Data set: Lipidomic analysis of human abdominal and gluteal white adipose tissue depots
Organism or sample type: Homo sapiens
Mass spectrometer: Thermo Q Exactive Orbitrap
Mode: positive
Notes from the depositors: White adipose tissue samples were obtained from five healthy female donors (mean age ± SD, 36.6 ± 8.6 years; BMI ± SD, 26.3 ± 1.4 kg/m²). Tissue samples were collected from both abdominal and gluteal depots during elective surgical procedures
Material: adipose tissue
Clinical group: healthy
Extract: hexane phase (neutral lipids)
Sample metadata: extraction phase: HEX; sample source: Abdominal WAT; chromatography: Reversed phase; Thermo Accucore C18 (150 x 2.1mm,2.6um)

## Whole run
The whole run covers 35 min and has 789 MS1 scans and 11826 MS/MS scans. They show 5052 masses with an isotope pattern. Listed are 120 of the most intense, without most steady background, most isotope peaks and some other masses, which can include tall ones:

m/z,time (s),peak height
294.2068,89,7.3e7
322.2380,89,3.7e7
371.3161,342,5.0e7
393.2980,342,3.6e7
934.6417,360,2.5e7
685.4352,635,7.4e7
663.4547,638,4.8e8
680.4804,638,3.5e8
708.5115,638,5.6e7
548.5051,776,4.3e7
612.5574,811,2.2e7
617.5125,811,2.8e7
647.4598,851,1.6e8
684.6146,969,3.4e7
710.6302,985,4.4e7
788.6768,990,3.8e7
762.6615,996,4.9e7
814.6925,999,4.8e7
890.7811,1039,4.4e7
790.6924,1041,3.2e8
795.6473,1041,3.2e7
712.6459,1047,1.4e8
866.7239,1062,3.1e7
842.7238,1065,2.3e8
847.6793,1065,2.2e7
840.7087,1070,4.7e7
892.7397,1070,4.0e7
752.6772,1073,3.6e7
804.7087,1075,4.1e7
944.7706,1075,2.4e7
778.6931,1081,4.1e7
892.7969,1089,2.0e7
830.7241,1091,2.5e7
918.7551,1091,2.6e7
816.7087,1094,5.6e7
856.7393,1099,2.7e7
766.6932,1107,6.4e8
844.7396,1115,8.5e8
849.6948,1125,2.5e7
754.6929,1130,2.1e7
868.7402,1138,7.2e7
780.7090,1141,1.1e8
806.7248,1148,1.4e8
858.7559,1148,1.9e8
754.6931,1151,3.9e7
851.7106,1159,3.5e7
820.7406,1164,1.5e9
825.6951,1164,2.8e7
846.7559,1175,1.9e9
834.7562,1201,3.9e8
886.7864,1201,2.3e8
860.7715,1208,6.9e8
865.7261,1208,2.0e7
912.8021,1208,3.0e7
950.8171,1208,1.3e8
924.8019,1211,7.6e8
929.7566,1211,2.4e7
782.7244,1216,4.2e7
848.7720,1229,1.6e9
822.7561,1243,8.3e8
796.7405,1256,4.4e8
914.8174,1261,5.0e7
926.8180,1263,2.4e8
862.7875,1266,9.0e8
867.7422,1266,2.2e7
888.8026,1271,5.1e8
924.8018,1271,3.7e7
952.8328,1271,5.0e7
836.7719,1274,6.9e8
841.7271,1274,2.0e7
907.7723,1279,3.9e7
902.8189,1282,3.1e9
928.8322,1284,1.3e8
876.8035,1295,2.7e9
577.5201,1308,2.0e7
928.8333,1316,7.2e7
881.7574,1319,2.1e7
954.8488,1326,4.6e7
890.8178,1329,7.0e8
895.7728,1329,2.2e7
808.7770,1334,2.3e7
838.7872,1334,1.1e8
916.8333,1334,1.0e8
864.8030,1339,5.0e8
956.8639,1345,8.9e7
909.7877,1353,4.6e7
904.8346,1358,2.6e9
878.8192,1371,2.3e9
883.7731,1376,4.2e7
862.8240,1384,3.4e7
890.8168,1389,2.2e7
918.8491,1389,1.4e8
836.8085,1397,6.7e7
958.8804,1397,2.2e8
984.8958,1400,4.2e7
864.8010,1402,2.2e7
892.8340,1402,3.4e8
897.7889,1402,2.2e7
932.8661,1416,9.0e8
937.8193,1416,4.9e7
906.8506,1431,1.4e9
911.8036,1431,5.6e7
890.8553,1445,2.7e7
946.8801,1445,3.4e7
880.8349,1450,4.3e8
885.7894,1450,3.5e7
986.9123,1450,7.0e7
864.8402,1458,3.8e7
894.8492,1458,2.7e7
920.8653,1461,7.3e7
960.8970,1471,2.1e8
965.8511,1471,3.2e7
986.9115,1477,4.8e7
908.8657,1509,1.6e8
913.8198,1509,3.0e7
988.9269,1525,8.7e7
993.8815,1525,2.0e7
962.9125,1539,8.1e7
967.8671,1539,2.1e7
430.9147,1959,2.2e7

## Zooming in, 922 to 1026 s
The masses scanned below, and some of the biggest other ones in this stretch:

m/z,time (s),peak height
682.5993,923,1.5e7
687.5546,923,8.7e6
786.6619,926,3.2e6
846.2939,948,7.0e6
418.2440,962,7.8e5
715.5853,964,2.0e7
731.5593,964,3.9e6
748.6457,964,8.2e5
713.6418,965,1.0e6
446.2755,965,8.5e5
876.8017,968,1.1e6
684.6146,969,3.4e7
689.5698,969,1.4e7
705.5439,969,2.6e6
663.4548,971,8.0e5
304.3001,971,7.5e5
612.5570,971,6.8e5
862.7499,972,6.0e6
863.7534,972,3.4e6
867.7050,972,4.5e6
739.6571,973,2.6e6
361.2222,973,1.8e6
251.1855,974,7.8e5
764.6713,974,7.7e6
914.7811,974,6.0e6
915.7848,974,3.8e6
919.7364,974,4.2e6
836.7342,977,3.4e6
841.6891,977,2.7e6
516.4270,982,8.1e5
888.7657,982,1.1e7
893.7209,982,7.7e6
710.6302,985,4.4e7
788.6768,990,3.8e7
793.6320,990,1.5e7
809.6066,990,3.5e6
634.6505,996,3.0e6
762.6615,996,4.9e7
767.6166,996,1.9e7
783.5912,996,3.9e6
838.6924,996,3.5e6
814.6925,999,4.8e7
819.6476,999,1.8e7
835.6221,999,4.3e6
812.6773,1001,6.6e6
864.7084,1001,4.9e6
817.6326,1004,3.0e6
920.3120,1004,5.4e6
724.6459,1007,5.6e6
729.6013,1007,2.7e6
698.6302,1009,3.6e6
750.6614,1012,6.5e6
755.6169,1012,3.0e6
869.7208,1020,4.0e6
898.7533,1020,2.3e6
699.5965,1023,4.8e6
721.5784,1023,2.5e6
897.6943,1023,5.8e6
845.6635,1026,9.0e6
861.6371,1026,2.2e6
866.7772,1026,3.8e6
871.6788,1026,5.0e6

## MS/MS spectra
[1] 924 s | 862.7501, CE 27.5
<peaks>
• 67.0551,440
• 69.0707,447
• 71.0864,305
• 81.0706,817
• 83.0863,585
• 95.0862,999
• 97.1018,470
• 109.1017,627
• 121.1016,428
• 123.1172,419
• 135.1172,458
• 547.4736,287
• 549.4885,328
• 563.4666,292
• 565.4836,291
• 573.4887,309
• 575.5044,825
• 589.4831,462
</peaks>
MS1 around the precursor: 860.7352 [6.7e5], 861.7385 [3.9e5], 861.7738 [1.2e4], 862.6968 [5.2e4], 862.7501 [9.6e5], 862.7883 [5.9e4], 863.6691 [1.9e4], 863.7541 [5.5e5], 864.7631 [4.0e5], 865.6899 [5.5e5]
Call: Ion formula probably C53H100NO7+.
Peak assignments:
- 67.0551 C5H7+
- 69.0707 C5H9+
- 71.0864 C5H11+
- 81.0706 C6H9+
- 83.0863 C6H11+
- 95.0862 C7H11+
- 97.1018 C7H13+
- 109.1017 C8H13+
- 547.4736 C35H63O4+
- 549.4885 C35H65O4+
- 565.4836 C35H65O5+
- 573.4887 C37H65O4+
- 575.5044 C37H67O4+

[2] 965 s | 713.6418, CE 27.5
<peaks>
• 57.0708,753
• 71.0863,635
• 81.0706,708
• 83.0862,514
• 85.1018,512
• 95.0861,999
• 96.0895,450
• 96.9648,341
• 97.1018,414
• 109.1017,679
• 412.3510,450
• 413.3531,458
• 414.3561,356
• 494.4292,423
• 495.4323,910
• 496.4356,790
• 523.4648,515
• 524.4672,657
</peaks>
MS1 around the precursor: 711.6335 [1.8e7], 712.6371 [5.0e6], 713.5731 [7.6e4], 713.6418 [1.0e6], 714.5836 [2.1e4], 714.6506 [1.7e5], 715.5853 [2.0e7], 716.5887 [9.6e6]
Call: Ion formula C42H85N2O6+; adduct and structure open. This ion alone may not settle the call. Estimated probability 0.95.
Peak assignments:
- 57.0708 C4H9+
- 71.0863 C5H11+
- 81.0706 C6H9+
- 83.0862 C6H11+
- 85.1018 C6H13+
- 95.0861 C7H11+
- 97.1018 C7H13+
- 109.1017 C8H13+

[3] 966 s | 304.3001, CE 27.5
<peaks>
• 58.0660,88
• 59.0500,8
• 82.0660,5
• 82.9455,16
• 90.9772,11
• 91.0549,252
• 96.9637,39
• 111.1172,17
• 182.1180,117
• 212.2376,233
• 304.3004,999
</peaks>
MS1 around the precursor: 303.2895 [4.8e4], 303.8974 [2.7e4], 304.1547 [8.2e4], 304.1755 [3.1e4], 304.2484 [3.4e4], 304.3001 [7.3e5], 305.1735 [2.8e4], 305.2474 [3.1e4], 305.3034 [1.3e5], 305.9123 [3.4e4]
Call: [M]+ of C21H38N: Benzododecinium, CCCCCCCCCCCC[N+](C)(C)Cc1ccccc1, or an isomer much like it. Estimated probability 0.99. Likely class: Benzene and substituted derivatives.
Peak assignments:
- 58.0660 C3H8N+
- 91.0549 C7H7+
- 111.1172 C8H15+ loss of C13H23N
- 212.2376 C14H30N+ loss of C7H8
- 304.3004 precursor

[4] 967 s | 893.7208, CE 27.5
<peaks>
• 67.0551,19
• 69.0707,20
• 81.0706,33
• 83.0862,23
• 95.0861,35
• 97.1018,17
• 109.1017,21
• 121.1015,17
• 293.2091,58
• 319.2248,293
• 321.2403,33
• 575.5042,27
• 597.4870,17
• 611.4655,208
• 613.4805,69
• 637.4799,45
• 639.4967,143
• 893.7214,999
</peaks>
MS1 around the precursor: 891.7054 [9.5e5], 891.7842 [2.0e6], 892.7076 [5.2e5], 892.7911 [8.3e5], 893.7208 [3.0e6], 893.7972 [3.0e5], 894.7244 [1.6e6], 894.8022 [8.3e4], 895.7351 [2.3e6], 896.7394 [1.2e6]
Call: Ion formula probably C55H98NaO7+.
Peak assignments:
- 67.0551 C5H7+
- 69.0707 C5H9+
- 81.0706 C6H9+
- 83.0862 C6H11+
- 95.0861 C7H11+
- 97.1018 C7H13+
- 109.1017 C8H13+
- 293.2091 C16H30NaO3+
- 319.2248 C18H32NaO3+
- 597.4870 C37H66NaO4+
- 611.4655 C37H64NaO5+
- 639.4967 C39H68NaO5+
- 893.7214 precursor

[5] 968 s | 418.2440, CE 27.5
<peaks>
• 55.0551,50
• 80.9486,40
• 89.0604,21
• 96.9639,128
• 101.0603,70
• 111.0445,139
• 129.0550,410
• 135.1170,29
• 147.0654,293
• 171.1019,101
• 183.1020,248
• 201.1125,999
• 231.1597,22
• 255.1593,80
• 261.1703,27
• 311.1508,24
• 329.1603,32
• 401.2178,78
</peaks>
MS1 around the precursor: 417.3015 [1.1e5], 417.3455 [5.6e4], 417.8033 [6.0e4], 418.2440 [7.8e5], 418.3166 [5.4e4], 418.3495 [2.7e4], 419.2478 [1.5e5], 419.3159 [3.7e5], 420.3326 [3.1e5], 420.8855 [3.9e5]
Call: Ion formula C20H36NO8+; adduct and structure open. Estimated probability 1.00.
Peak assignments:
- 55.0551 C4H7+
- 101.0603 C5H9O2+
- 111.0445 C6H7O2+
- 129.0550 C6H9O3+
- 147.0654 C6H11O4+
- 171.1019 C9H15O3+
- 183.1020 C10H15O3+
- 201.1125 C10H17O4+
- 401.2178 C20H33O8+ loss of NH3

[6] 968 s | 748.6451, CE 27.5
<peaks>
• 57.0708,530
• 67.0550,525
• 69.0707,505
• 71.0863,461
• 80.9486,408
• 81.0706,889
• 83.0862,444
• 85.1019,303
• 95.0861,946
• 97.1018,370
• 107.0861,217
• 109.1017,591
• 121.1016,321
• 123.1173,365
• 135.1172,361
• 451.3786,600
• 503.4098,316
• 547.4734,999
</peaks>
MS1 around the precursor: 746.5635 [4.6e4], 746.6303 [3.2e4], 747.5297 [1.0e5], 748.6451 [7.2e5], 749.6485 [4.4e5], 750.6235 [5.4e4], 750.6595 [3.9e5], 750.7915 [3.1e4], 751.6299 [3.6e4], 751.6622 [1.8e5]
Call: triacylglycerol; TG 43:3; C46H82O6; [M+NH4]+.
Peak assignments:
- 57.0708 C4H9+
- 67.0550 C5H7+
- 69.0707 C5H9+
- 71.0863 C5H11+
- 81.0706 C6H9+
- 83.0862 C6H11+
- 85.1019 C6H13+
- 95.0861 C7H11+
- 97.1018 C7H13+
- 107.0861 C8H11+
- 109.1017 C8H13+
- 547.4734 C35H63O4+

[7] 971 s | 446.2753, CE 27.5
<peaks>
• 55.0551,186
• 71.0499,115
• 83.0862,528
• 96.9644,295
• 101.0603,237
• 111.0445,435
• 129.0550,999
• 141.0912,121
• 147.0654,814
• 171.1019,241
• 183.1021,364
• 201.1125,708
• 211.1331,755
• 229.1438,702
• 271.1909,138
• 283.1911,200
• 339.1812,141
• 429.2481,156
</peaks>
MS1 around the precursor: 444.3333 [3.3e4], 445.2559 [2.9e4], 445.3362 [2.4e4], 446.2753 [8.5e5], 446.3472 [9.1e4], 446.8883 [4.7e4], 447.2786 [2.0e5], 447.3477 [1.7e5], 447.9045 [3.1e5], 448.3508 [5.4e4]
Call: Likely formula C22H36O8 ([M+NH4]+, ion C22H40NO8+). Estimated probability 0.92.
Peak assignments:
- 55.0551 C4H7+
- 71.0499 C4H7O+
- 83.0862 C6H11+
- 101.0603 C5H9O2+
- 111.0445 C6H7O2+
- 129.0550 C6H9O3+
- 141.0912 C8H13O2+
- 147.0654 C6H11O4+
- 171.1019 C9H15O3+
- 183.1021 C10H15O3+
- 201.1125 C10H17O4+
- 211.1331 C12H19O3+
- 229.1438 C12H21O4+
- 271.1909 C15H27O4+ loss of C7H13NO4
- 283.1911 C16H27O4+ loss of C6H13NO4
Structure candidates for C22H36O8 [M+NH4]+, most likely first:
- 9% O=C1CCCCC(=O)OCCCCOC(=O)CCCCC(=O)OCCCCCCO1 (in silico)
- 4% CC1(C)COC(=O)CCCCC(=O)OCC(C)(C)COC(=O)CCCCC(=O)OC1
- 3% O=C1CCCCCCC(=O)OCCCCOC(=O)CCCCC(=O)OCCCCO1 (in silico)
- 84% none of these

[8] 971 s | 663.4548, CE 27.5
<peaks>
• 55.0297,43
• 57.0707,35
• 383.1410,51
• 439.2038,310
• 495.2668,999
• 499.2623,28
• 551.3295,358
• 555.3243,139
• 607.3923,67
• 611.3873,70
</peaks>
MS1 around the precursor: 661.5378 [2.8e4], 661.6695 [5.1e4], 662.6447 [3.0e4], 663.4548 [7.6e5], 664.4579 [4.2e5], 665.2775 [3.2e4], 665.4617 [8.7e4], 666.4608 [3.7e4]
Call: C42H63O4P, seen as [M+H]+. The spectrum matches Tris(2,4-di-tert-butylphenyl)phosphate, CC(C)(C)c1ccc(OP(=O)(Oc2ccc(C(C)(C)C)cc2C(C)(C)C)Oc2ccc(C(C)(C)C)cc2C(C)(C)C)c(C(C)(C)C)c1 (MSI level 2). Belongs to Organic phosphoric acids and derivatives.
Peak assignments:
- 439.2038 C26H32O4P+
- 495.2668 C30H40O4P+ loss of C12H24
- 551.3295 C34H48O4P+ loss of C8H16
- 607.3923 C38H56O4P+ loss of C4H8

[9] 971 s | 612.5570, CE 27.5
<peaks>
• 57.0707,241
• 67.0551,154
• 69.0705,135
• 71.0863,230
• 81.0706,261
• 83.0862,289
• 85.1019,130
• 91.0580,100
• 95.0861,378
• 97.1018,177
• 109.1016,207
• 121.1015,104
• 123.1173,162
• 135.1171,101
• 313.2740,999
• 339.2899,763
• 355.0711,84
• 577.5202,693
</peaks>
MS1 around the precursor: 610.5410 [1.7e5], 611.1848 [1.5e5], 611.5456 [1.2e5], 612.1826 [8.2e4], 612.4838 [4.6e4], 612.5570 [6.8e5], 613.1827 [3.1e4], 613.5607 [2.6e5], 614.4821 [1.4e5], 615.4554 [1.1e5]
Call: diacylglycerol; DG 16:0_18:1; C37H70O5; [M+NH4]+.
Peak assignments:
- 57.0707 C4H9+
- 67.0551 C5H7+
- 69.0705 C5H9+
- 71.0863 C5H11+
- 81.0706 C6H9+
- 83.0862 C6H11+
- 85.1019 C6H13+
- 95.0861 C7H11+
- 97.1018 C7H13+
- 109.1016 C8H13+
- 339.2899 C21H39O3+
- 577.5202 C37H69O4+ loss of H2O + NH3

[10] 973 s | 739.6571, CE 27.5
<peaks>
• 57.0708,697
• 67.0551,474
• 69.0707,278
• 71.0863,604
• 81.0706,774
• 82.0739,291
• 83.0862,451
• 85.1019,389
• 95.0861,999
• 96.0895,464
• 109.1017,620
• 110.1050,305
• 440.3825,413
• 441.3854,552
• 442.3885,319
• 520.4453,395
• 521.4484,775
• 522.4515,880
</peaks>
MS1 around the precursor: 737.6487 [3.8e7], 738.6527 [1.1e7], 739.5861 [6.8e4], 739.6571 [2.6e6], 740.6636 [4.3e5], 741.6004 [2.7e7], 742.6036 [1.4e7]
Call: Ion formula C44H87N2O6+; adduct and structure open. This ion alone may not settle the call. Estimated probability 0.92.
Peak assignments:
- 57.0708 C4H9+
- 67.0551 C5H7+
- 69.0707 C5H9+
- 71.0863 C5H11+
- 81.0706 C6H9+
- 83.0862 C6H11+
- 85.1019 C6H13+
- 95.0861 C7H11+
- 109.1017 C8H13+
- 521.4484 C32H59NO4+•

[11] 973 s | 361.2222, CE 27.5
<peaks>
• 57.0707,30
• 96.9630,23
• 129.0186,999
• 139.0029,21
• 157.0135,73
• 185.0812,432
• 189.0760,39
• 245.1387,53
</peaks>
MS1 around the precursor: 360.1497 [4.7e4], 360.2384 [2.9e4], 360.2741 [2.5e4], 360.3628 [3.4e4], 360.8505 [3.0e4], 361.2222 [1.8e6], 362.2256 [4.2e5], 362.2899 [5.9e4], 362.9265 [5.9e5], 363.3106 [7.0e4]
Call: Putatively Tributyl citrate (C18H32O7, [M+H]+): CCCCOC(=O)CC(O)(CC(=O)OCCCC)C(=O)OCCCC. Compound class: Organic acids and derivatives / Carboxylic acids and derivatives.
Peak assignments:
- 57.0707 C4H9+
- 129.0186 C5H5O4+
- 157.0135 C6H5O5+
- 185.0812 C9H13O4+ loss of C9H20O3

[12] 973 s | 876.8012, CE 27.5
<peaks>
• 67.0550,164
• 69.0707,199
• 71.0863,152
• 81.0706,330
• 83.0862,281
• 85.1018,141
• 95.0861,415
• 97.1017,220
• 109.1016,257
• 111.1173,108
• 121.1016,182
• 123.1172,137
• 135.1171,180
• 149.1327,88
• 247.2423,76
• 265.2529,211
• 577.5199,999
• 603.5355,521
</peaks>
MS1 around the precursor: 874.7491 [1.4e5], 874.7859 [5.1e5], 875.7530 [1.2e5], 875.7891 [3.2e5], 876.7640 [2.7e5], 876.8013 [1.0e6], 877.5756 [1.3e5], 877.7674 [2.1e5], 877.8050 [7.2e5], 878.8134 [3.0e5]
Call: Lipid: TG 52:2 (C55H102O6, [M+NH4]+).
Peak assignments:
- 67.0550 C5H7+
- 69.0707 C5H9+
- 71.0863 C5H11+
- 81.0706 C6H9+
- 83.0862 C6H11+
- 85.1018 C6H13+
- 95.0861 C7H11+
- 97.1017 C7H13+
- 109.1016 C8H13+
- 111.1173 C8H15+
- 247.2423 C18H31+
- 577.5199 C37H69O4+
- 603.5355 C39H71O4+

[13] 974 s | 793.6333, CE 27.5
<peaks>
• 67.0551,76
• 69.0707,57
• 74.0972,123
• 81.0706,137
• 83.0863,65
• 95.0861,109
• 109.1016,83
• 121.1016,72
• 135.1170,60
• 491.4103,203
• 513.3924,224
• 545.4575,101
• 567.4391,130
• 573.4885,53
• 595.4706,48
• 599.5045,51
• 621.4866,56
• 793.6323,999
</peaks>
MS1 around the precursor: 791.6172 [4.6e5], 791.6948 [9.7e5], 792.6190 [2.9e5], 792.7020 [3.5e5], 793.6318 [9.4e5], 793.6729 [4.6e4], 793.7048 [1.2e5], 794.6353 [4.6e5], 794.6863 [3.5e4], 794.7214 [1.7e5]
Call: Ion formula probably C49H86NaO6+.
Peak assignments:
- 67.0551 C5H7+
- 69.0707 C5H9+
- 81.0706 C6H9+
- 83.0863 C6H11+
- 95.0861 C7H11+
- 109.1016 C8H13+
- 513.3924 C31H54NaO4+
- 567.4391 C35H60NaO4+
- 595.4706 C37H64NaO4+ loss of C12H22O2
- 621.4866 C39H66NaO4+ loss of C10H20O2
- 793.6323 precursor

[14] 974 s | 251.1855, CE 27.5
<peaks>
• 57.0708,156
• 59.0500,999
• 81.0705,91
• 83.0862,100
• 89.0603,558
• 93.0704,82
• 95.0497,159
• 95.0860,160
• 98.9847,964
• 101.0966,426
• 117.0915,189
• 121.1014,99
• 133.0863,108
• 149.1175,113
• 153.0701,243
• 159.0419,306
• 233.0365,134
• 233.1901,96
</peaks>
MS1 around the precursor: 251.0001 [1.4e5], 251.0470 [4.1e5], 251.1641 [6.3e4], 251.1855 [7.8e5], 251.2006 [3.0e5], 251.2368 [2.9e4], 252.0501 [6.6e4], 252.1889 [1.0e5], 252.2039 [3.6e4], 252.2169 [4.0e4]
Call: Likely formula C12H26O5 ([M+H]+, ion C12H27O5+). Estimated probability 0.96.
Peak assignments:
- 57.0708 C4H9+ loss of C8H18O5
- 59.0500 C3H7O+ loss of C9H20O4
- 81.0705 C6H9+
- 83.0862 C6H11+
- 89.0603 C4H9O2+ loss of C8H18O3
- 93.0704 C7H9+
- 95.0497 C6H7O+
- 95.0860 C7H11+
- 101.0966 C6H13O+ loss of C6H14O4
- 117.0915 C6H13O2+ loss of C6H14O3
- 133.0863 C6H13O3+ loss of C6H14O2

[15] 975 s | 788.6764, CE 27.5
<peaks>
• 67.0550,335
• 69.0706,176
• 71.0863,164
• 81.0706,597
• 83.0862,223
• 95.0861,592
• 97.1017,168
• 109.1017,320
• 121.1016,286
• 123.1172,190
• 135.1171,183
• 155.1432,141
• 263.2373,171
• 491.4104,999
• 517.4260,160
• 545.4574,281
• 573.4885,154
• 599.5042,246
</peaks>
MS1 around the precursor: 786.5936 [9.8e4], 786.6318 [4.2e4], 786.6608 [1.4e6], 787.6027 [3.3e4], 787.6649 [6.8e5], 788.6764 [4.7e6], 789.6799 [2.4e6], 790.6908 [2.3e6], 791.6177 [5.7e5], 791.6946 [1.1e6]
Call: Appears at about the same time as scan 13, and the two masses fit one molecule, C49H86O6, as [M+Na]+ there and [M+NH4]+ here. triacylglycerol; TG 46:4; C49H86O6; [M+NH4]+.
Peak assignments:
- 67.0550 C5H7+
- 69.0706 C5H9+
- 71.0863 C5H11+
- 81.0706 C6H9+
- 83.0862 C6H11+
- 95.0861 C7H11+
- 97.1017 C7H13+
- 109.1017 C8H13+
- 155.1432 C10H19O+
- 263.2373 C18H31O+
- 491.4104 C31H55O4+
- 517.4260 C33H57O4+
- 545.4574 C35H61O4+
- 573.4885 C37H65O4+
- 599.5042 C39H67O4+ loss of C10H23NO2

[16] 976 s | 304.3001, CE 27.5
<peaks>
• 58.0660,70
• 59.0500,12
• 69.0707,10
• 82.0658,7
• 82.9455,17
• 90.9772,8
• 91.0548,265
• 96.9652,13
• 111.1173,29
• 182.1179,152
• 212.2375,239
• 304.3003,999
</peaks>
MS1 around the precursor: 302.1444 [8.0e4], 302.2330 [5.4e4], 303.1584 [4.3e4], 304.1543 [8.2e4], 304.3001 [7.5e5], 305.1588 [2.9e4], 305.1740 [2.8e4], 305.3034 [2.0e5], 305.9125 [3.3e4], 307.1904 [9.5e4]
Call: [M]+ of C21H38N: Benzododecinium, CCCCCCCCCCCC[N+](C)(C)Cc1ccccc1, or an isomer much like it. Estimated probability 0.99. Likely class: Benzene and substituted derivatives.
Peak assignments:
- 58.0660 C3H8N+
- 91.0548 C7H7+
- 111.1173 C8H15+ loss of C13H23N
- 212.2375 C14H30N+ loss of C7H8
- 304.3003 precursor

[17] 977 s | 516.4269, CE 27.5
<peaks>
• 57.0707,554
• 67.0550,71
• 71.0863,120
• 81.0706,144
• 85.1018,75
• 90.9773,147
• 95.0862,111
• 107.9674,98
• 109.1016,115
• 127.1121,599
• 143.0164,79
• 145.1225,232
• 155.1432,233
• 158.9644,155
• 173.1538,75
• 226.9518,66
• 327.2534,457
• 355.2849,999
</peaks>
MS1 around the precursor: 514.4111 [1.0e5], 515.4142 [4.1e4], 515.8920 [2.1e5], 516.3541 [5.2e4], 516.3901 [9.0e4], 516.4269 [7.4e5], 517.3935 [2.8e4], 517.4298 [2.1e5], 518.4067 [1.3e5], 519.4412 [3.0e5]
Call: Likely formula C29H54O6 ([M+NH4]+, ion C29H58NO6+). Estimated probability 0.98. Likely class: Glycerolipids.
Peak assignments:
- 57.0707 C4H9+
- 67.0550 C5H7+
- 71.0863 C5H11+
- 81.0706 C6H9+
- 85.1018 C6H13+
- 95.0862 C7H11+
- 109.1016 C8H13+
- 127.1121 C8H15O+
- 145.1225 C8H17O2+
- 155.1432 C10H19O+
- 173.1538 C10H21O2+
- 327.2534 C19H35O4+ loss of C10H23NO2
- 355.2849 C21H39O4+ loss of C8H19NO2

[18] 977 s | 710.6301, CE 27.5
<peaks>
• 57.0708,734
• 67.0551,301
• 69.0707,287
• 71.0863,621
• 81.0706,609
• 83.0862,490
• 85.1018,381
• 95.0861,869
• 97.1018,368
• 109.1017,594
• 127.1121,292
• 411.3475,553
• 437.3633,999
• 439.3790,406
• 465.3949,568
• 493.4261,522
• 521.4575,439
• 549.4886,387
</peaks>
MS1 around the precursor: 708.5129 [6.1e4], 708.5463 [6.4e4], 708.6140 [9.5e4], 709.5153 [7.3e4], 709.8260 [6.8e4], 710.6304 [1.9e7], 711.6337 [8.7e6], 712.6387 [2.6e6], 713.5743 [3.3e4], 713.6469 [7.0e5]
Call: Level 3: TG 40:1 | C43H80O6 | [M+NH4]+.
Peak assignments:
- 57.0708 C4H9+
- 67.0551 C5H7+
- 69.0707 C5H9+
- 71.0863 C5H11+
- 81.0706 C6H9+
- 83.0862 C6H11+
- 85.1018 C6H13+
- 95.0861 C7H11+
- 97.1018 C7H13+
- 109.1017 C8H13+
- 127.1121 C8H15O+
- 411.3475 C25H47O4+
- 437.3633 C27H49O4+
- 439.3790 C27H51O4+
- 465.3949 C29H53O4+
- 493.4261 C31H57O4+
- 521.4575 C33H61O4+ loss of C10H23NO2
- 549.4886 C35H65O4+ loss of C8H19NO2

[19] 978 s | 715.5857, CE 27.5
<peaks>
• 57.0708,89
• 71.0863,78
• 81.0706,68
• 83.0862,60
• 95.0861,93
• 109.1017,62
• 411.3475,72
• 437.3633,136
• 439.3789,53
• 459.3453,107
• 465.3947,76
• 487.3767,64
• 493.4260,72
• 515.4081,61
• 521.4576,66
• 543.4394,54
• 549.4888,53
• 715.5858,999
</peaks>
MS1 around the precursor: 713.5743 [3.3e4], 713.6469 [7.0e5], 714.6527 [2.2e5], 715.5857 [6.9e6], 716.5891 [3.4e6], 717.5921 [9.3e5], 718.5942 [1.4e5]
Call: Likely formula C43H80O6 ([M+Na]+, ion C43H80NaO6+). Estimated probability 0.91. Likely class: Glycerolipids.
Peak assignments:
- 57.0708 C4H9+
- 71.0863 C5H11+
- 81.0706 C6H9+
- 83.0862 C6H11+
- 95.0861 C7H11+
- 109.1017 C8H13+
- 459.3453 C27H48NaO4+
- 487.3767 C29H52NaO4+
- 515.4081 C31H56NaO4+
- 543.4394 C33H60NaO4+ loss of C10H20O2
- 715.5858 precursor

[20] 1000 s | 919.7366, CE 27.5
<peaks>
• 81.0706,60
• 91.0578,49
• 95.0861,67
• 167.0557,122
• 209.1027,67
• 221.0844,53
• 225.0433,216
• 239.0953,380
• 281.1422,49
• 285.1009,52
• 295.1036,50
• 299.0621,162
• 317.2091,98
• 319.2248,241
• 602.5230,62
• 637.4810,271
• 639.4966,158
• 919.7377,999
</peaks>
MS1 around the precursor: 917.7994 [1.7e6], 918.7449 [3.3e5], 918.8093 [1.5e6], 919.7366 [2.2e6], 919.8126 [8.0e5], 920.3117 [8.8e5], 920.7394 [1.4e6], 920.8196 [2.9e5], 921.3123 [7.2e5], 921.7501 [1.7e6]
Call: Ion formula probably C57H100NaO7+.

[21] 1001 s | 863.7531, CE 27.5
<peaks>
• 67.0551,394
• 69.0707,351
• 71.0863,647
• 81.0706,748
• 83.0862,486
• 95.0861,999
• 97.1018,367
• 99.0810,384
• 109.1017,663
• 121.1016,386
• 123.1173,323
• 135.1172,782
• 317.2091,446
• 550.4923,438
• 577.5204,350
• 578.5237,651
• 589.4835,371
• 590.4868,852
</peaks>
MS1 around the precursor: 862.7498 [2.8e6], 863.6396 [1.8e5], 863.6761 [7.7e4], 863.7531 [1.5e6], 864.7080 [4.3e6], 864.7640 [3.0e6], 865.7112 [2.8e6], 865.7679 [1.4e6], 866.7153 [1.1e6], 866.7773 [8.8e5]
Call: Ion formula probably C53H100NO7+.

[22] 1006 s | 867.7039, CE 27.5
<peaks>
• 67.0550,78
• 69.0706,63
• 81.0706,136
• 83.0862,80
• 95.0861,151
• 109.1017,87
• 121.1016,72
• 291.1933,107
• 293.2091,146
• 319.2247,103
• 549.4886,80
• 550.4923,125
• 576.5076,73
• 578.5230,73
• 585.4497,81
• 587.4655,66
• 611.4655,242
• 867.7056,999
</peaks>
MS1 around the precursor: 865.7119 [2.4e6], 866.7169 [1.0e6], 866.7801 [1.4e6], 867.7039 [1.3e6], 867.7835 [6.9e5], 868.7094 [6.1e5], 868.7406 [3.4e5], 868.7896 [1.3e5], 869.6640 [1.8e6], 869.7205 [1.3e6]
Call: Ion formula probably C53H96NaO7+.
Peak assignments:
- 67.0550 C5H7+
- 69.0706 C5H9+
- 81.0706 C6H9+
- 83.0862 C6H11+
- 95.0861 C7H11+
- 109.1017 C8H13+
- 293.2091 C16H30NaO3+
- 585.4497 C35H62NaO5+
- 587.4655 C35H64NaO5+
- 611.4655 C37H64NaO5+
- 867.7056 precursor

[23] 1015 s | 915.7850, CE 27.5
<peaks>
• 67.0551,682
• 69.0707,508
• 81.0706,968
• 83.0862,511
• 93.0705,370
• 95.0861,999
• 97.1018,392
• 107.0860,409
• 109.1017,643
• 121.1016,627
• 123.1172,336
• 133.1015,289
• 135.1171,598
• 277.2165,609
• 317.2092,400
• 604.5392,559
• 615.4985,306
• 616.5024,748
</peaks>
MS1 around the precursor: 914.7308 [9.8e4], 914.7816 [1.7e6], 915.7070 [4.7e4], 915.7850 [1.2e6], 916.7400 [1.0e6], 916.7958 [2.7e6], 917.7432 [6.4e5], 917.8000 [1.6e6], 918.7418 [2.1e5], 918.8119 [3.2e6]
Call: Ion formula probably C57H104NO7+.

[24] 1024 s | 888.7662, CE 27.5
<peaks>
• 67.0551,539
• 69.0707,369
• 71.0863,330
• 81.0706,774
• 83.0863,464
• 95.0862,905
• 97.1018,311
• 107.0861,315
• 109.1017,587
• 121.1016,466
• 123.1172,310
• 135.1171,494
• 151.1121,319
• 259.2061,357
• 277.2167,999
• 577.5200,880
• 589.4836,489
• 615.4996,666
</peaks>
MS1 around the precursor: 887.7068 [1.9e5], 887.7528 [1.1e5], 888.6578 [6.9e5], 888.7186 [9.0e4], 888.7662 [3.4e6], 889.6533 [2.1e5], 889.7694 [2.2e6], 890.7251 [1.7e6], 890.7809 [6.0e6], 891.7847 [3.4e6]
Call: Ion formula C55H102NO7+; adduct and structure open. Estimated probability 0.92. Likely class: Glycerolipids.
Peak assignments:
- 67.0551 C5H7+
- 69.0707 C5H9+
- 71.0863 C5H11+
- 81.0706 C6H9+
- 83.0863 C6H11+
- 95.0862 C7H11+
- 97.1018 C7H13+
- 107.0861 C8H11+
- 109.1017 C8H13+
- 151.1121 C10H15O+
- 259.2061 C18H27O+
- 277.2167 C18H29O2+
- 577.5200 C37H69O4+
- 589.4836 C37H65O5+
- 615.4996 C39H67O5+

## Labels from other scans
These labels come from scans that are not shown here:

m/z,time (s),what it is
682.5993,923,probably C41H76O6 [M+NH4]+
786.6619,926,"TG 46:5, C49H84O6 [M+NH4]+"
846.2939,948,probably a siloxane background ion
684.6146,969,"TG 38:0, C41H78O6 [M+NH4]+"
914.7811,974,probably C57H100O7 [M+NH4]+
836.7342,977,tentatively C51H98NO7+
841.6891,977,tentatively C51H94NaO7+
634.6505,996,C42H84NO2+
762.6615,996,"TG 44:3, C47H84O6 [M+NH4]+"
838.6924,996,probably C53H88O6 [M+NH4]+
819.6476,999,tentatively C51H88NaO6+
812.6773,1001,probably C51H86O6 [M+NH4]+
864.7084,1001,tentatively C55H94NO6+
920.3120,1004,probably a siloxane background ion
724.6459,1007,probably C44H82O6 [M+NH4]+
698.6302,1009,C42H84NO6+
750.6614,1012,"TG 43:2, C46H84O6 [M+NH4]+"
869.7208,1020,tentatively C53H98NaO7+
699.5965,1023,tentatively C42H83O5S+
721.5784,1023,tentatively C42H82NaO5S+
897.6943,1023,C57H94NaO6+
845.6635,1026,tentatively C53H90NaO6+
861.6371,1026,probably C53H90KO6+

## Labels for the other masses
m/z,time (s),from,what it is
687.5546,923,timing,probably [M+Na]+ of the molecule that gives 682.5993 (C41H76O6)
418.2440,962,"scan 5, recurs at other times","C20H36NO8+ (perhaps background, or a peak's tail)"
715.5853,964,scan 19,probably C43H80O6 [M+Na]+
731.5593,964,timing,probably [M+K]+ of the molecule that gives 715.5853 (C43H80O6)
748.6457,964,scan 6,"TG 43:3, C46H82O6 [M+NH4]+"
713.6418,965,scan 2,probably C42H85N2O6+
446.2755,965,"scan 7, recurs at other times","probably C22H36O8 [M+NH4]+ (perhaps background, or a peak's tail)"
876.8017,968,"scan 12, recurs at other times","TG 52:2, C55H102O6 [M+NH4]+ (perhaps background, or a peak's tail)"
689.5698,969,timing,probably [M+Na]+ of the molecule that gives 684.6146 (TG 38:0)
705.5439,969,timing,probably [M+K]+ of the molecule that gives 684.6146 (TG 38:0)
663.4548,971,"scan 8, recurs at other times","putatively Tris(2,4-di-tert-butylphenyl)phosphate, C42H63O4P [M+H]+, usually a lab contaminant (perhaps background, or a peak's tail)"
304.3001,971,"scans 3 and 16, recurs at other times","Benzododecinium or an isomer, C21H38N [M]+, usually a lab contaminant (perhaps background, or a peak's tail)"
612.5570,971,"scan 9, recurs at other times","DG 16:0_18:1, C37H70O5 [M+NH4]+ (perhaps background, or a peak's tail)"
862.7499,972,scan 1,tentatively C53H100NO7+
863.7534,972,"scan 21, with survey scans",probably an isotope peak of 862.7499
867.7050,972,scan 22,tentatively C53H96NaO7+
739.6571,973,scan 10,probably C44H87N2O6+
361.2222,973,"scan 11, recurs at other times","putatively Tributyl citrate, C18H32O7 [M+H]+, usually a lab contaminant (perhaps background, or a peak's tail)"
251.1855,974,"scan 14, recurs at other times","probably C12H26O5 [M+H]+ (perhaps background, or a peak's tail)"
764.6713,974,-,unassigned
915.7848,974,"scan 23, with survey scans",probably an isotope peak of 914.7811
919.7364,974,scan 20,tentatively C57H100NaO7+
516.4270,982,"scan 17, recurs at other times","probably C29H54O6 [M+NH4]+ (perhaps background, or a peak's tail)"
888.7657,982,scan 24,C55H102NO7+
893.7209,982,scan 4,tentatively C55H98NaO7+
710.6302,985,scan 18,"TG 40:1, C43H80O6 [M+NH4]+"
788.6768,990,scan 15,"TG 46:4, C49H86O6 [M+NH4]+"
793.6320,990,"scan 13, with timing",probably [M+Na]+ of the molecule that gives 788.6768 (TG 46:4)
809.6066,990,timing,probably [M+K]+ of the molecule that gives 788.6768 (TG 46:4)
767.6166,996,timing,probably [M+Na]+ of the molecule that gives 762.6615 (TG 44:3)
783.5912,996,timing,probably [M+K]+ of the molecule that gives 762.6615 (TG 44:3)
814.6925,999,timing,probably [M+NH4]+ of the molecule that gives 819.6476 (tentatively C51H88O6)
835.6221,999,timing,probably [M+K]+ of the molecule that gives 819.6476 (tentatively C51H88O6)
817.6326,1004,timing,probably [M+Na]+ of the molecule that gives 812.6773 (C51H86O6)
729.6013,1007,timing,probably [M+Na]+ of the molecule that gives 724.6459 (C44H82O6)
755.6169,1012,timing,probably [M+Na]+ of the molecule that gives 750.6614 (TG 43:2)
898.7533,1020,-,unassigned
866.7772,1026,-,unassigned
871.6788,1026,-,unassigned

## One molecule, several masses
- At 923 s, 2 masses probably come from one molecule, C41H76O6: 682.5993 [M+NH4]+ and 687.5546 [M+Na]+.
- At 964 s, 2 masses probably come from one molecule, C43H80O6: 715.5853 [M+Na]+ and 731.5593 [M+K]+.
- At 969 s, 3 masses probably come from one molecule, TG 38:0 (C41H78O6): 684.6146 [M+NH4]+, 689.5698 [M+Na]+ and 705.5439 [M+K]+.
- At 990 s, 3 masses probably come from one molecule, TG 46:4 (C49H86O6): 788.6768 [M+NH4]+, 793.6320 [M+Na]+ and 809.6066 [M+K]+.
- At 996 s, 3 masses probably come from one molecule, TG 44:3 (C47H84O6): 762.6615 [M+NH4]+, 767.6166 [M+Na]+ and 783.5912 [M+K]+.
- At 999 s, 3 masses probably come from one molecule, C51H88O6: 819.6476 [M+Na]+, 814.6925 [M+NH4]+ and 835.6221 [M+K]+.
- At 1001 s, 2 masses probably come from one molecule, C51H86O6: 812.6773 [M+NH4]+ and 817.6326 [M+Na]+.
- At 1007 s, 2 masses probably come from one molecule, C44H82O6: 724.6459 [M+NH4]+ and 729.6013 [M+Na]+.
- At 1012 s, 2 masses probably come from one molecule, TG 43:2 (C46H84O6): 750.6614 [M+NH4]+ and 755.6169 [M+Na]+.